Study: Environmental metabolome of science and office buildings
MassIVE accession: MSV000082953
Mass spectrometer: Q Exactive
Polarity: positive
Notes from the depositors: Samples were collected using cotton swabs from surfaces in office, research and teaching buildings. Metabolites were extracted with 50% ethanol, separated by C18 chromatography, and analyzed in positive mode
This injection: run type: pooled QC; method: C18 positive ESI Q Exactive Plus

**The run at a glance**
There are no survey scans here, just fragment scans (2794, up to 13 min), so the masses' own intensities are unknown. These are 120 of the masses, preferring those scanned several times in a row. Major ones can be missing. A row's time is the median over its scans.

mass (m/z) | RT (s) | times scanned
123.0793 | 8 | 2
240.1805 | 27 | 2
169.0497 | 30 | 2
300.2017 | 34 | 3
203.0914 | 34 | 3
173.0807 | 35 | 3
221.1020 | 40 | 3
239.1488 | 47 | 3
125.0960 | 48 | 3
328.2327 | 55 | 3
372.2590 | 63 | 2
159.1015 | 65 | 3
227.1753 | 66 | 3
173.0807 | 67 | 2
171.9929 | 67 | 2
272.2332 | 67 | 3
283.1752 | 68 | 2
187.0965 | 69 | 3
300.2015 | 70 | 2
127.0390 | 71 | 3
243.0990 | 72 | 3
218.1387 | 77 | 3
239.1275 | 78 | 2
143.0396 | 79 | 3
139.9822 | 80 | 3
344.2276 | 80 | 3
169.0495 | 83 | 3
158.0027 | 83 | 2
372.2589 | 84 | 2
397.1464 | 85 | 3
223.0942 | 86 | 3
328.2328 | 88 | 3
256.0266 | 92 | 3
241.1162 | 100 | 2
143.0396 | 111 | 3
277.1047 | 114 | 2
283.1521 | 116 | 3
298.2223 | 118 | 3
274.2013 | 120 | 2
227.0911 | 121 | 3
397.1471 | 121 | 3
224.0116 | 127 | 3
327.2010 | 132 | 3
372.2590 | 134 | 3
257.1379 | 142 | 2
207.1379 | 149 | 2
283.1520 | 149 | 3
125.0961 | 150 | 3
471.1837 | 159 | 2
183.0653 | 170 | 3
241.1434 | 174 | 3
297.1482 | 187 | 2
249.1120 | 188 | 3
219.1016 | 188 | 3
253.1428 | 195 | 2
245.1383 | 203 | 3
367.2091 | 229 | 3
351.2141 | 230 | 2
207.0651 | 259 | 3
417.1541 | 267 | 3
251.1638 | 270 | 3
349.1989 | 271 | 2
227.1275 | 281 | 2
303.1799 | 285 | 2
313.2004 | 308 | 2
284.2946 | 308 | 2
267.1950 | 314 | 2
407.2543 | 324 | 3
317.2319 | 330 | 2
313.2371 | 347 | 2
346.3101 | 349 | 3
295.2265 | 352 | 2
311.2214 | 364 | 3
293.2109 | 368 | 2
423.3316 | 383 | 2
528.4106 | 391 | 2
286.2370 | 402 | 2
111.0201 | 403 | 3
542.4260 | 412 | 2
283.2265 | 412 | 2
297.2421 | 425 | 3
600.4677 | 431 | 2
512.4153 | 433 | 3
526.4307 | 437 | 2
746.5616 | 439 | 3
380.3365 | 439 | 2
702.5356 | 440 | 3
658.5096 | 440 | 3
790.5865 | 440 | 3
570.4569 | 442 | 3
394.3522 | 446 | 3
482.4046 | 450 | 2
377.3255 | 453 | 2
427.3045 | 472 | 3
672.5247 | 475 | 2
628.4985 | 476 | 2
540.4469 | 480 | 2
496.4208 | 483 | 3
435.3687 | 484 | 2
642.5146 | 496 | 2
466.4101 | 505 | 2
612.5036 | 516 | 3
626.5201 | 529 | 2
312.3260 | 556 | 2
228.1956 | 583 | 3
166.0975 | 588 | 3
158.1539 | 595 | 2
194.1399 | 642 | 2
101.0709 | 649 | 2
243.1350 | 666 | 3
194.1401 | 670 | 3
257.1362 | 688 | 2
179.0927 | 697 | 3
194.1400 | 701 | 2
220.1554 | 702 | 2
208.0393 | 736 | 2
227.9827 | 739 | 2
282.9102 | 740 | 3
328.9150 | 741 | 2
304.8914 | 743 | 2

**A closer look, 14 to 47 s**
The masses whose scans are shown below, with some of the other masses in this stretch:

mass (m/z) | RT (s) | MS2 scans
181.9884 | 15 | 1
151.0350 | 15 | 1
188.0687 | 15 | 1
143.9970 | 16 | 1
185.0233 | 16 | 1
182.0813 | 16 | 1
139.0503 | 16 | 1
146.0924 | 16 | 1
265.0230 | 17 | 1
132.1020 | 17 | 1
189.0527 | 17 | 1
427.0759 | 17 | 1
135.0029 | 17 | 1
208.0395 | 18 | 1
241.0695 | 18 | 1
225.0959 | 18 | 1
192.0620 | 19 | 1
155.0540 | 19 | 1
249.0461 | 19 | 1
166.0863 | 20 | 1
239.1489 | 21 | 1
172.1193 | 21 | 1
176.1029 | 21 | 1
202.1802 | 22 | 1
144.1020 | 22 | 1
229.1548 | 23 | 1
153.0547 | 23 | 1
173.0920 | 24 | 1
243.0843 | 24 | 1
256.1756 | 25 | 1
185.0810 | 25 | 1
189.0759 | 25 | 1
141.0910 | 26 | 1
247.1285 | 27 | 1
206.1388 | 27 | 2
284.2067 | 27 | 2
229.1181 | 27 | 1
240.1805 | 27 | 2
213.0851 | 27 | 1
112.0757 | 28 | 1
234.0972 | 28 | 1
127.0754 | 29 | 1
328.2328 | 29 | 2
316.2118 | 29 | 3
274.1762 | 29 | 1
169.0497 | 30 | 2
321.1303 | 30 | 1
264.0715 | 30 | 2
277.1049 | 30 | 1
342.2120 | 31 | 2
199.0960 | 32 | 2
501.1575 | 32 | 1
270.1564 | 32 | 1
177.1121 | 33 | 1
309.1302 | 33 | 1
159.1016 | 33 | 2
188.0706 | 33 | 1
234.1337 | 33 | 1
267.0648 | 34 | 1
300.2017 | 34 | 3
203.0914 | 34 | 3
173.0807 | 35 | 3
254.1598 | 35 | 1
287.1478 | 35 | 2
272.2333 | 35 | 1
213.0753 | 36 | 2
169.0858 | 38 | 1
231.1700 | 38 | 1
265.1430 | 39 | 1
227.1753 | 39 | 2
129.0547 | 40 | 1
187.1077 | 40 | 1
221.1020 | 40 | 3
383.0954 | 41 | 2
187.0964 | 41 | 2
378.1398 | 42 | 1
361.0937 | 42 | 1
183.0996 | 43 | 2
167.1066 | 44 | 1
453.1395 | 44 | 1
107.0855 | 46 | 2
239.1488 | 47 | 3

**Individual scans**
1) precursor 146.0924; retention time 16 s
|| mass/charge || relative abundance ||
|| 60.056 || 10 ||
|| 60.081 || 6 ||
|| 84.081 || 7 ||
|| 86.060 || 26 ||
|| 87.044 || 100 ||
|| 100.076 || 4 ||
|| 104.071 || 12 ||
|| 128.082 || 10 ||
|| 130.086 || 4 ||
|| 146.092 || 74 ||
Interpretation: Putatively 4-guanidinobutanoic acid (C5H11N3O2, [M+H]+): NC(N)=NCCCC(=O)O. Class: Organic acids and derivatives > Carboxylic acids and derivatives.

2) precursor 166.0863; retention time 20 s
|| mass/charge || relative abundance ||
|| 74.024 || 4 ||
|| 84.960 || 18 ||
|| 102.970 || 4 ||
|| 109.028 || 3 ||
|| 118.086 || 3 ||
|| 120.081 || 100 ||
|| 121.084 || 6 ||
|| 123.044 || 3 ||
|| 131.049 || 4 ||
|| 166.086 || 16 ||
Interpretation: Level 3: C9H11NO2 | [M+H]+ | Phenylalanine or isomer | NC(Cc1ccccc1)C(=O)O

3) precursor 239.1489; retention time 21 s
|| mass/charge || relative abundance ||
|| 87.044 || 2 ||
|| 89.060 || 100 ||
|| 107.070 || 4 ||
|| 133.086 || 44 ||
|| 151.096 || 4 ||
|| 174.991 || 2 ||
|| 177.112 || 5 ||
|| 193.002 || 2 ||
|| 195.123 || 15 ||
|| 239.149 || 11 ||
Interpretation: Likely pentaethylene glycol, OCCOCCOCCOCCOCCO (C10H22O6, [M+H]+). Likely class: Organooxygen compounds.
Chance of each structure for C10H22O6 [M+H]+: pentaethylene glycol, OCCOCCOCCOCCOCCO (0.89); none of these (0.11)

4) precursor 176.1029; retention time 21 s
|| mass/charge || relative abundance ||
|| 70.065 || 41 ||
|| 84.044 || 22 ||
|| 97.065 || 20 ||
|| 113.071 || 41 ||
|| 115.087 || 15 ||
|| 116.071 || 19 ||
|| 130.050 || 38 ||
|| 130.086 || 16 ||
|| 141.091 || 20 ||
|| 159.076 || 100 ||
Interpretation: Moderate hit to Citrulline, NC(=O)NCCCC(N)C(=O)O; C6H13N3O3 as [M+H]+. The formula is firmer than the structure. (Organic acids and derivatives > Carboxylic acids and derivatives)

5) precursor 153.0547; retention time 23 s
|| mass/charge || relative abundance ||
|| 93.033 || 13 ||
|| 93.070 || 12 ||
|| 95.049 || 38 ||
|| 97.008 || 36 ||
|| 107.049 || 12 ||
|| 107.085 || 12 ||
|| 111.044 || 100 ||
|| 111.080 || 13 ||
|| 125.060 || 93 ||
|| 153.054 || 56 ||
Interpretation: Assigned ions: 125.060 C7H9O2+, 111.044 C6H7O2+. Composition C8H9O3+; not identified further.

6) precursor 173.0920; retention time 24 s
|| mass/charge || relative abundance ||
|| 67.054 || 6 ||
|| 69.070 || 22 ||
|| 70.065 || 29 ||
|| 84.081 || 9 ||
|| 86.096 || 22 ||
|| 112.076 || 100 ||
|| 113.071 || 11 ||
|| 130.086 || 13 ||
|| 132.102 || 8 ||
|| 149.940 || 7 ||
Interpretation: Fragment formulas: 130.086 C6H12NO2+, 113.071 C5H9N2O+, 112.076 C6H10NO+, 86.096 C5H12N+, 70.065 C4H8N+, 69.070 C5H9+. Composition C7H13N2O3+; not identified further.

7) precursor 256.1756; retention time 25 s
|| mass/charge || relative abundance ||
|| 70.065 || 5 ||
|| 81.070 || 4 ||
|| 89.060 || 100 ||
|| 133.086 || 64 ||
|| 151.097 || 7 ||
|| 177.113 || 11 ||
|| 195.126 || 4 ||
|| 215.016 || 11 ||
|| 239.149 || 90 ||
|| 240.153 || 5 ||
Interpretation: Elutes with scan 3, and the two masses fit one molecule, C10H22O6, as [M+H]+ there and [M+NH4]+ here. Neutral losses: NH3 to 239.149. Peaks explained: 239.149 C10H23O6+, 177.113 C8H17O4+, 151.097 C6H15O4+, 133.086 C6H13O3+, 89.060 C4H9O2+, 81.070 C6H9+. Likely pentaethylene glycol, OCCOCCOCCOCCOCCO (C10H22O6, [M+NH4]+). Likely class: Organooxygen compounds.
Chance of each structure for C10H22O6 [M+NH4]+: pentaethylene glycol, OCCOCCOCCOCCOCCO (0.88); none of these (0.12)

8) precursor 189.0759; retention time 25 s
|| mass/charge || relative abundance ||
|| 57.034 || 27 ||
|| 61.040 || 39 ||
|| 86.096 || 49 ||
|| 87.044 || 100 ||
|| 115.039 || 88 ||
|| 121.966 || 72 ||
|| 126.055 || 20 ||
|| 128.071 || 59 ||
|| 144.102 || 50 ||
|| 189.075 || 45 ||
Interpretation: Neutral losses: C5H8O4 to 57.034. Fragments with one fitting formula: 128.071 C6H10NO2+, 126.055 C6H8NO2+, 115.039 C5H7O3+, 87.044 C4H7O2+, 57.034 C3H5O+.

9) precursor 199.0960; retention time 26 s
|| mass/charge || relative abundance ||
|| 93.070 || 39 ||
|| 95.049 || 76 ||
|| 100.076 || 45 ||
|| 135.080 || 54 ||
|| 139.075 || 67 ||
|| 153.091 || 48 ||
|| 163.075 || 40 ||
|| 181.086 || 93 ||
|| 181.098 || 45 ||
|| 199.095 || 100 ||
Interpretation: Neutral losses: H2O to 181.086, CH2O2 to 153.091, C2H4O2 to 139.075, CH2O2 + H2O to 135.080. Fragments with one fitting formula: 139.075 C8H11O2+, 135.080 C9H11O+, 95.049 C6H7O+, 93.070 C7H9+.

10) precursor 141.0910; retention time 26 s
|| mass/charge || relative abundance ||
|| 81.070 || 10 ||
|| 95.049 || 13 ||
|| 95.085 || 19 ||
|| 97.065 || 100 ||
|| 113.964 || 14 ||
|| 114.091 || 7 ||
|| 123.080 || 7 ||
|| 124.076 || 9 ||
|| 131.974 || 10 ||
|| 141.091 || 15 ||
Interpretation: Composition C8H13O2+; not identified further.

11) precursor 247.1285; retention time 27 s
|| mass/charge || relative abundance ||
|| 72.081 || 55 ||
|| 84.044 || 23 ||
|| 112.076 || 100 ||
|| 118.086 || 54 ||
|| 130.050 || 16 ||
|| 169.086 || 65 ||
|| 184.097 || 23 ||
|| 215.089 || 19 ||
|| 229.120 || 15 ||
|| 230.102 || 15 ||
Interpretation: Assigned product ions: 184.097 C9H14NO3+, 169.086 C9H13O3+, 118.086 C5H12NO2+, 112.076 C6H10NO+, 84.044 C4H6NO+, 72.081 C4H10N+. Likely formula C10H18N2O5 ([M+H]+, ion C10H19N2O5+).
Chance of each structure for C10H18N2O5 [M+H]+: gamma-glutamylvaline, CC(C)C(NC(=O)CCC(N)C(=O)O)C(=O)O (0.10); none of these (0.90)

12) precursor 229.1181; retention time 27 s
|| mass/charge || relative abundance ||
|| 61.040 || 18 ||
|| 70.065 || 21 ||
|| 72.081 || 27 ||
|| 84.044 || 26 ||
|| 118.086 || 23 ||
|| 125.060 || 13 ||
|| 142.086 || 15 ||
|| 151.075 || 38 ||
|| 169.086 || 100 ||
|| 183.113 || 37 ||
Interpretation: Comes out with scan 11, and the two masses fit one molecule, C10H18N2O5, as [M+H]+ there and [M+H-H2O]+ here. The ion is then C10H17N2O4+.

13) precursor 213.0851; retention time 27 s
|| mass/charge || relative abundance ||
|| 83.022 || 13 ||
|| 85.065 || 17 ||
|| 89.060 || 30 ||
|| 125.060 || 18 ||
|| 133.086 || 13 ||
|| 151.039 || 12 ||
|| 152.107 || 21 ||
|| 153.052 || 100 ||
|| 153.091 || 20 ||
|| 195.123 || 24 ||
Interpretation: Fragments with one fitting formula: 133.086 C6H13O3+, 125.060 C7H9O2+, 89.060 C4H9O2+, 85.065 C5H9O+. Possible markers: 89.060 (polyethylene glycol unit).

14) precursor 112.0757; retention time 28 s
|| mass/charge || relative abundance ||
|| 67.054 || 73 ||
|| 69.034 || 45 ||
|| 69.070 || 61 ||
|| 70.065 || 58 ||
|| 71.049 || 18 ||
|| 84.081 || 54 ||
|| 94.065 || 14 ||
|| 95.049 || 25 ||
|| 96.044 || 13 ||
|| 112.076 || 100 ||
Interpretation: Composition C6H10NO+; not identified further. Possibly formed in the source.

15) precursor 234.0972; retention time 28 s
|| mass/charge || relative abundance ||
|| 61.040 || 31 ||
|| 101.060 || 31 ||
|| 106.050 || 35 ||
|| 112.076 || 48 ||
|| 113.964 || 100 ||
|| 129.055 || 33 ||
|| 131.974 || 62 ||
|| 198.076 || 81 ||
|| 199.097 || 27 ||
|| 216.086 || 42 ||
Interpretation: Neutral losses: H2O to 216.086, 2 H2O to 198.076. Fragment formulas: 216.086 C9H14NO5+, 198.076 C9H12NO4+, 112.076 C6H10NO+, 106.050 C3H8NO3+. Likely formula C9H15NO6 ([M+H]+, ion C9H16NO6+).
Chance of each structure for C9H15NO6 [M+H]+: 6-[[(1S)-1-carboxy-2-hydroxyethyl]amino]-6-oxohexanoic acid, O=C(O)CCCCC(=O)NC(CO)C(=O)O (in silico) (0.13); none of these (0.87)

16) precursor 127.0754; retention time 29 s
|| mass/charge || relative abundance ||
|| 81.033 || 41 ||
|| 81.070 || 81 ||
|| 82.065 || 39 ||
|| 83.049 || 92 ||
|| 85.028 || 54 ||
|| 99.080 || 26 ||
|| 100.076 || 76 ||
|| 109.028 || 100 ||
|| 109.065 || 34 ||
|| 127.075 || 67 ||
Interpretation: Neutral losses: H2O to 109.065, C3H6 to 85.028, CH2O2 to 81.070, C2H6O to 81.033. Likely formula C7H10O2 ([M+H]+, ion C7H11O2+).

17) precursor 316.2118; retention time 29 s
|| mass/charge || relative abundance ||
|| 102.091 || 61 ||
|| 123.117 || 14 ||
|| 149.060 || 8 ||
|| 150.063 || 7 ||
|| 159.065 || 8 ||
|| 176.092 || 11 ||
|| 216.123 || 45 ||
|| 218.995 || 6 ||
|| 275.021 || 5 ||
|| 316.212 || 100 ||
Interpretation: Likely formula C16H29NO5 ([M+H]+, ion C16H30NO5+).
Chance of each structure for C16H29NO5 [M+H]+: COC(=O)CCC(=O)OCCN1C(C)(C)CC(O)CC1(C)C (0.49); C=C(CC(=O)OC)OOCCN1C(C)(C)CC(O)CC1(C)C (0.06); COC(=O)CCC(=O)OCCN1C(C)(C)CCC(O)C1(C)C (0.03); none of these (0.42)

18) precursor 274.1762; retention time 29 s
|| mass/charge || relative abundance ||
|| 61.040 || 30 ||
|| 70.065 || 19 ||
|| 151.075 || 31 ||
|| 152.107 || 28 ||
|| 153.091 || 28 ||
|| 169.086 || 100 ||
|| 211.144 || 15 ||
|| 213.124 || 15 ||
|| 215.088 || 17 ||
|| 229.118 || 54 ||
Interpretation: Fragments: 229.118 C10H17N2O4+, 169.086 C9H13O3+, 151.075 C9H11O2+. Ion C12H24N3O4+; neutral C12H23N3O4, RDBE 3; structure open.

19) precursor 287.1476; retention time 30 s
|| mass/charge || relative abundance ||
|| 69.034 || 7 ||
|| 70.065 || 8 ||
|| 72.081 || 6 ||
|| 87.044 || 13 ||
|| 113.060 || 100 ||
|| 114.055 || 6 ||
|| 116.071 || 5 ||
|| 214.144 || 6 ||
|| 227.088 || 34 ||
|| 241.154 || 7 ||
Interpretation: Ion formula probably C14H23O6+. This scan alone may not settle the call.
Chance of each structure for C14H22O6 [M+H]+: C=C(C)C(=O)OCCOCCOCCOC(=O)C(=C)C (0.28); none of these (0.72)

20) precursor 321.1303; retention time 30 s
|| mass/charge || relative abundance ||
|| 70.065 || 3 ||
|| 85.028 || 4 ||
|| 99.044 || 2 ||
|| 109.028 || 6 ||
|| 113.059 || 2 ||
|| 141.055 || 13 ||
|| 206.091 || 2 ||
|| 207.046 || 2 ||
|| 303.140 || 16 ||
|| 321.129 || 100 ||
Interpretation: Fragments with one fitting formula: 141.055 C7H9O3+, 113.059 C6H9O2+, 109.028 C6H5O2+, 85.028 C4H5O2+, 70.065 C4H8N+. Possible markers: 70.065 (proline immonium).

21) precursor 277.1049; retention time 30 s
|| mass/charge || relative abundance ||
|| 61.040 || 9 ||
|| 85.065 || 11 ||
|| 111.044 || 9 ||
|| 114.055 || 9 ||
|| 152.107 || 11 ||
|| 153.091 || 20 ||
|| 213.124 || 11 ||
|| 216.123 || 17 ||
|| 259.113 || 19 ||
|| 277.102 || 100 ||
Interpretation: Fragments with one fitting formula: 114.055 C5H8NO2+, 111.044 C6H7O2+, 85.065 C5H9O+.

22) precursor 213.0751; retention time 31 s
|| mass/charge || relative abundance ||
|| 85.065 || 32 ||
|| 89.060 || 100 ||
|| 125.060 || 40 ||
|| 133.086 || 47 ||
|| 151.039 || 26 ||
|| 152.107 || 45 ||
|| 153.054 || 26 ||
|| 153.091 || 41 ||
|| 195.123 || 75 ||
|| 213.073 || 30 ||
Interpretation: Likely formula C10H12O5 ([M+H]+, ion C10H13O5+).

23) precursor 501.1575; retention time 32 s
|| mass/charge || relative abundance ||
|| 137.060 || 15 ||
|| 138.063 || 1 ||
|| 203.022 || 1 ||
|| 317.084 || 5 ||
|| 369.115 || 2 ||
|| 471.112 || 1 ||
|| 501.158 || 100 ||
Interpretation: Neutral losses: C5H8O4 to 369.115. Fragments: 471.112 C18H24NaO13+, 369.115 C15H22NaO9+, 317.084 C11H18NaO9+, 137.060 C8H9O2+. [M+Na]+ of C20H30O13; a weak lead is Kelampayoside A, COc1cc(OC2OC(COC3OCC(O)(CO)C3O)C(O)C(O)C2O)cc(OC)c1OC or something close to it.
Chance of each structure for C20H30O13 [M+Na]+: Kelampayoside A, COc1cc(OC2OC(COC3OCC(O)(CO)C3O)C(O)C(O)C2O)cc(OC)c1OC (0.10); COc1cc(OC2OC(COC3OCC(O)C(O)C3O)C(O)C(O)C2O)cc(OC)c1OC (0.05); none of these (0.85)

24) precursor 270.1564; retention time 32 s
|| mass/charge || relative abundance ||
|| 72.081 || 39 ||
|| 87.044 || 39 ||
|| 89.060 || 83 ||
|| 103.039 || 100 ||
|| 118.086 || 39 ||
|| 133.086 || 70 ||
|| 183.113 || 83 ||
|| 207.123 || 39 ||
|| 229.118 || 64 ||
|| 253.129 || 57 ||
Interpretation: Neutral losses: NH3 to 253.129. Ion formula probably C11H20N5O3+. This scan alone may not settle the call.

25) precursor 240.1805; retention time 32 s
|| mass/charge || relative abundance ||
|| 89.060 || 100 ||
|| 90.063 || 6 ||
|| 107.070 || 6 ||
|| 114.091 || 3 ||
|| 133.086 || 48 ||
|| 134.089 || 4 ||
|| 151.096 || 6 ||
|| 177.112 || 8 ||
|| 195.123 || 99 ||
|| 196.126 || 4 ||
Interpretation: Neutral losses: C2H7N to 195.123. Fragment formulas: 195.123 C8H19O5+, 177.112 C8H17O4+, 89.060 C4H9O2+. Likely 3,6,9,12-Tetraoxatetradecan-1-ol, CCOCCOCCOCCOCCO (C10H22O5, [M+NH4]+). Likely class: Organooxygen compounds.
Chance of each structure for C10H22O5 [M+NH4]+: 3,6,9,12-Tetraoxatetradecan-1-ol, CCOCCOCCOCCOCCO (0.73); none of these (0.27)

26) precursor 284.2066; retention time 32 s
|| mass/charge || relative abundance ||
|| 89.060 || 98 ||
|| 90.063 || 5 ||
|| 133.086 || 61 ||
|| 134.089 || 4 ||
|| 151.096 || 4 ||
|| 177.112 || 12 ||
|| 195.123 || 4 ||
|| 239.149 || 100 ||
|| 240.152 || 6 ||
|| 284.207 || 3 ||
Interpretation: Neutral losses: C2H7N to 239.149. [M+NH4]+ of C12H26O6; best candidate, uncertain: 3,6,9,12,15-Pentaoxaheptadecan-1-ol, CCOCCOCCOCCOCCOCCO. Likely class: Organooxygen compounds.
Chance of each structure for C12H26O6 [M+NH4]+: 3,6,9,12,15-Pentaoxaheptadecan-1-ol, CCOCCOCCOCCOCCOCCO (0.55); none of these (0.45)

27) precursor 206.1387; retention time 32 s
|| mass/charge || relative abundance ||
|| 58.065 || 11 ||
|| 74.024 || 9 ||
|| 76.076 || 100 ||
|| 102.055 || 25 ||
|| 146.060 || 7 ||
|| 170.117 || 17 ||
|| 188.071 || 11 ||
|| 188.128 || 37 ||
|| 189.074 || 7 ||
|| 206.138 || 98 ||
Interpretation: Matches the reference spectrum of Dexpanthenol. Formula C9H19NO4, ion [M+H]+, structure CC(C)(CO)C(O)C(=O)NCCCO.

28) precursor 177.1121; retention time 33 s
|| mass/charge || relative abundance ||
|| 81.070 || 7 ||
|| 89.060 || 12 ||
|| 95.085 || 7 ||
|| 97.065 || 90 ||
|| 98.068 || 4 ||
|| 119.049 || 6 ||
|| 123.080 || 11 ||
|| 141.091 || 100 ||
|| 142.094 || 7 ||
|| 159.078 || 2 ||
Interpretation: Composition C8H17O4+; not identified further.

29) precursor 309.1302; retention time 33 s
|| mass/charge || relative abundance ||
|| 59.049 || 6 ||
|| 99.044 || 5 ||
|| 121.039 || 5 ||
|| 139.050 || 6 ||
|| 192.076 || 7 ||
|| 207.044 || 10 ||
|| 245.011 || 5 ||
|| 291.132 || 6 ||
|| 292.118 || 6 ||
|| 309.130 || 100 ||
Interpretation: Fragments with one fitting formula: 139.050 C6H7N2O2+, 99.044 C5H7O2+, 59.049 C3H7O+.

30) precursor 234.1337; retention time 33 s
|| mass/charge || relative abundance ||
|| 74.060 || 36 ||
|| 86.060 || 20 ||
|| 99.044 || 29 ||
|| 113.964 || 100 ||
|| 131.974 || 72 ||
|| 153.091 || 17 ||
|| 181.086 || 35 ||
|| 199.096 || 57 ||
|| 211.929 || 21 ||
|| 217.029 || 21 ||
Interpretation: Neutral losses: H2O + NH3 to 199.096. Ion formula probably C10H20NO5+.

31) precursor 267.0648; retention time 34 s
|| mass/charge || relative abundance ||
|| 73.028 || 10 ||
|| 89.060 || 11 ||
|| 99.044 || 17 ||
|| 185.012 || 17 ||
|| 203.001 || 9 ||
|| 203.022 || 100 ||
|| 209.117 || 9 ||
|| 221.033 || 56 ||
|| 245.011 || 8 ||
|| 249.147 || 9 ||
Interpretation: Fragments with one fitting formula: 99.044 C5H7O2+, 89.060 C4H9O2+, 73.028 C3H5O2+.

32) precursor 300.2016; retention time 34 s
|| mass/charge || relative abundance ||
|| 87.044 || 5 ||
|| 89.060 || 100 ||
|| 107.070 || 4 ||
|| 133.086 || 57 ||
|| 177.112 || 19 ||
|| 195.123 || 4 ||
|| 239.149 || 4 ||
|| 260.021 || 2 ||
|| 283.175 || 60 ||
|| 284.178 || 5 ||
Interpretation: Peaks explained: 283.175 C12H27O7+, 133.086 C6H13O3+, 89.060 C4H9O2+, 87.044 C4H7O2+. C12H26O7, seen as [M+NH4]+; assigned to Hexaethylene glycol, OCCOCCOCCOCCOCCOCCO. Likely class: Organooxygen compounds.
Chance of each structure for C12H26O7 [M+NH4]+: Hexaethylene glycol, OCCOCCOCCOCCOCCOCCO (0.94); none of these (0.06)

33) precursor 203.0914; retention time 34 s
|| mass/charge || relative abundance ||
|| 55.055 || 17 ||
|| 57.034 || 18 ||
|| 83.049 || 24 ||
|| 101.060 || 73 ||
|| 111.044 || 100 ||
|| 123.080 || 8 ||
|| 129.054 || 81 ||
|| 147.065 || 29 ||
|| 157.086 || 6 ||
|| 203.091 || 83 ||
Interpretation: Likely formula C9H14O5 ([M+H]+, ion C9H15O5+).
Chance of each structure: 6-(2,3-dihydroxypropoxy)-6-oxohexanoic acid, O=C(O)CCCCC(=O)OCC(O)CO as [M+H-H2O]+ (0.09); 6-(oxiran-2-ylmethoxy)-6-oxohexanoic acid, O=C(O)CCCCC(=O)OCC1CO1 as [M+H]+ (0.03); O=C1CCCCC(=O)OCC(O)CO1 as [M+H]+ (in silico) (0.03); none of these (0.85)

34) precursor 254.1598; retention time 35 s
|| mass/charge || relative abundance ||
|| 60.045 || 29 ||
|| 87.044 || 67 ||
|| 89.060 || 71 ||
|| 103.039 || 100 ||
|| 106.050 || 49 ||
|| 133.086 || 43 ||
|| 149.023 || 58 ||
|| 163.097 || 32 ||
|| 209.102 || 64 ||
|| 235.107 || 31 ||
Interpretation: Composition C10H24NO6+; not identified further.

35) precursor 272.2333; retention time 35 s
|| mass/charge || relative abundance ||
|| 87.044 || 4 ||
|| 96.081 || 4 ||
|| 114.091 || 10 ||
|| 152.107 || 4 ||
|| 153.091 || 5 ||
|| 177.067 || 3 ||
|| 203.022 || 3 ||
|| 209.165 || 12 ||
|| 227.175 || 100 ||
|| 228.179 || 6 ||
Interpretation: Neutral losses: C2H7N to 227.175. Fragments with one fitting formula: 114.091 C6H12NO+. Tentative formulas, best first: C14H30N3O2+, score 0.21.

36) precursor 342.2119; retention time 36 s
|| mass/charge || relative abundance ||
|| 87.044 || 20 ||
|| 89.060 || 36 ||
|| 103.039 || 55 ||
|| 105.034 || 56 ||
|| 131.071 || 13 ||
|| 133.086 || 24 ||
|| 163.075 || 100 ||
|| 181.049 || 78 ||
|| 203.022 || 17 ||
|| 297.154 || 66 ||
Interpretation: Neutral losses: C2H7N to 297.154. Likely formula C14H28O8 ([M+NH4]+, ion C14H32NO8+).
Chance of each structure for C14H28O8 [M+NH4]+: CCOC(=O)COCCOCCOCCOCCOCCO (0.12); none of these (0.88)

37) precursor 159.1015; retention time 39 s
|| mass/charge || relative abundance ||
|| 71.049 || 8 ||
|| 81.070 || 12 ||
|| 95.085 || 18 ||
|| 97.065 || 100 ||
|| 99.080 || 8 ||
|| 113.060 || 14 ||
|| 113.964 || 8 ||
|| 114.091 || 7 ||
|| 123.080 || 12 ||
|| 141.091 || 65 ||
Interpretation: Peaks explained: 141.091 C8H13O2+, 113.060 C6H9O2+, 97.065 C6H9O+, 95.085 C7H11+. Likely formula C8H14O3 ([M+H]+, ion C8H15O3+).

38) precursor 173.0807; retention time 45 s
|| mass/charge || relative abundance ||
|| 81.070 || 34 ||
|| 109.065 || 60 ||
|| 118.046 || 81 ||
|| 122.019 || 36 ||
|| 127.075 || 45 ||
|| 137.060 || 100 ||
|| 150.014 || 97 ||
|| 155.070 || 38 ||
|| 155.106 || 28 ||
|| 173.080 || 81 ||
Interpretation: Composition C8H13O4+; not identified further.

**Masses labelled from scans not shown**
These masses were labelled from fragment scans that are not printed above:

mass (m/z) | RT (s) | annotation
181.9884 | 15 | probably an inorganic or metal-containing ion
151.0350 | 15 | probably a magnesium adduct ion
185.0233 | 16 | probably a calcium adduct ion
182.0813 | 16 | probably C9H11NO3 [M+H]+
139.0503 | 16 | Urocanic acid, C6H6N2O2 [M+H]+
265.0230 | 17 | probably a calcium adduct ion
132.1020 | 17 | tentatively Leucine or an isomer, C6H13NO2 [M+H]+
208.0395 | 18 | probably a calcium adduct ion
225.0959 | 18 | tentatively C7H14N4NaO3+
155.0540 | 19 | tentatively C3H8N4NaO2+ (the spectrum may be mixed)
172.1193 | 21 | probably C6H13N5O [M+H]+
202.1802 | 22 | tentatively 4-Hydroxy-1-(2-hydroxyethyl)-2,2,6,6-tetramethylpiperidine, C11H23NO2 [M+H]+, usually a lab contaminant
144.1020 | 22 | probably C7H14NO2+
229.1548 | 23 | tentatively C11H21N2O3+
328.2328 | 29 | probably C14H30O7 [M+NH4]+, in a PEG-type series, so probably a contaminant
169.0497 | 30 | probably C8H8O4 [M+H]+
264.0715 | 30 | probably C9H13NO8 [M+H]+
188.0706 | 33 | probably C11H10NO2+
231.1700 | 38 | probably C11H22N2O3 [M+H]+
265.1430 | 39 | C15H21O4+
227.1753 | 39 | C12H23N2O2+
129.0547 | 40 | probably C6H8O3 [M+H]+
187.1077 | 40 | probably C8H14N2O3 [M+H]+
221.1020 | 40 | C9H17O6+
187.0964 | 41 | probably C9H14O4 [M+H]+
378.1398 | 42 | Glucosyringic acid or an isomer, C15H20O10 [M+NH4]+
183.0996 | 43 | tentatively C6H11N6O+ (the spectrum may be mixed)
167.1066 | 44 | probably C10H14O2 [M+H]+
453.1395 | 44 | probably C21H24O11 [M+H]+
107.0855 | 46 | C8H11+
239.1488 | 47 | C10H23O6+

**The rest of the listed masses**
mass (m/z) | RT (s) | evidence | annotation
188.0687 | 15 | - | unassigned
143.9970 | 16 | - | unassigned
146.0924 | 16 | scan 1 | putatively 4-guanidinobutanoic acid, C5H11N3O2 [M+H]+
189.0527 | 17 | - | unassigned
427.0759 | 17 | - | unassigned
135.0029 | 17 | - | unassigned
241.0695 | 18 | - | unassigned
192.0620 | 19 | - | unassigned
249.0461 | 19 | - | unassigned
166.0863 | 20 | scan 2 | tentatively Phenylalanine or an isomer, C9H11NO2 [M+H]+
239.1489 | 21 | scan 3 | likely pentaethylene glycol, C10H22O6 [M+H]+, usually a lab contaminant
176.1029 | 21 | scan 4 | tentatively Citrulline or an isomer, C6H13N3O3 [M+H]+
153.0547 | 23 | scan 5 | C8H9O3+
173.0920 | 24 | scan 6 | C7H13N2O3+
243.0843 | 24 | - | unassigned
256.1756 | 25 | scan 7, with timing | probably [M+NH4]+ of the molecule that gives 239.1489 (likely pentaethylene glycol), usually a lab contaminant
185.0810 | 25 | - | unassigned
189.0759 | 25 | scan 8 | unassigned
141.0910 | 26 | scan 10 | C8H13O2+
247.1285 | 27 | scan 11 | probably C10H18N2O5 [M+H]+
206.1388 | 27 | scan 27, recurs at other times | putatively Dexpanthenol, C9H19NO4 [M+H]+ (perhaps background, or a peak's tail)
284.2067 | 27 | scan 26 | tentatively 3,6,9,12,15-Pentaoxaheptadecan-1-ol, C12H26O6 [M+NH4]+, usually a lab contaminant
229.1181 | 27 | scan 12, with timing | probably [M+H-H2O]+ of the molecule that gives 247.1285 (C10H18N2O5)
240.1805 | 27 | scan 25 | likely 3,6,9,12-Tetraoxatetradecan-1-ol, C10H22O5 [M+NH4]+, usually a lab contaminant
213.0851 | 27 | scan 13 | unassigned
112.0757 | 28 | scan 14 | C6H10NO+
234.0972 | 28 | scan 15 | probably C9H15NO6 [M+H]+
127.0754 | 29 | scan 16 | probably C7H10O2 [M+H]+
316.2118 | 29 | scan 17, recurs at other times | probably C16H29NO5 [M+H]+ (perhaps background, or a peak's tail)
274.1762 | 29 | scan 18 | C12H24N3O4+
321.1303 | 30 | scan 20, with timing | probably [M+K]+ of the molecule that gives 300.2017 (Hexaethylene glycol), usually a lab contaminant
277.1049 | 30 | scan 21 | unassigned
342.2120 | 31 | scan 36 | probably C14H28O8 [M+NH4]+
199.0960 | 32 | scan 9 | unassigned
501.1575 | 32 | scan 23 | tentatively Kelampayoside A or an isomer, C20H30O13 [M+Na]+
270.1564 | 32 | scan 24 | tentatively C11H20N5O3+
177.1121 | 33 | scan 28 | C8H17O4+
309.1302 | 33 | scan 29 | unassigned
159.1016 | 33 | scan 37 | probably C8H14O3 [M+H]+
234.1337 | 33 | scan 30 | tentatively C10H20NO5+
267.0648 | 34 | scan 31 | unassigned
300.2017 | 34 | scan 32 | Hexaethylene glycol, C12H26O7 [M+NH4]+, usually a lab contaminant
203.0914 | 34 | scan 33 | probably C9H14O5 [M+H]+
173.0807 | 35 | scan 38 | C8H13O4+
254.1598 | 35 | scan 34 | C10H24NO6+
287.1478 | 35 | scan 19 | tentatively C14H23O6+
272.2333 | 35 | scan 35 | unassigned
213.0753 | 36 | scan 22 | probably C10H12O5 [M+H]+
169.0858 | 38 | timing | probably [M+H-H2O]+ of the molecule that gives 187.0964 (C9H14O4)
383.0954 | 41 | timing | probably [M+Na]+ of the molecule that gives 378.1398 (Glucosyringic acid or an isomer)
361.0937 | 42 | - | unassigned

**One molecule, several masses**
- At 21 s, 2 masses probably come from one molecule, likely pentaethylene glycol (C10H22O6), usually a lab contaminant: 239.1489 [M+H]+ and 256.1756 [M+NH4]+.
- At 27 s, 2 masses probably come from one molecule, C10H18N2O5: 247.1285 [M+H]+ and 229.1181 [M+H-H2O]+.
- At 34 s, 2 masses probably come from one molecule, Hexaethylene glycol (C12H26O7), usually a lab contaminant: 300.2017 [M+NH4]+ and 321.1303 [M+K]+.
- At 41 s, 2 masses probably come from one molecule, C9H14O4: 187.0964 [M+H]+ and 169.0858 [M+H-H2O]+.
- At 42 s, 2 masses probably come from one molecule, Glucosyringic acid or an isomer (C15H20O10): 378.1398 [M+NH4]+ and 383.0954 [M+Na]+.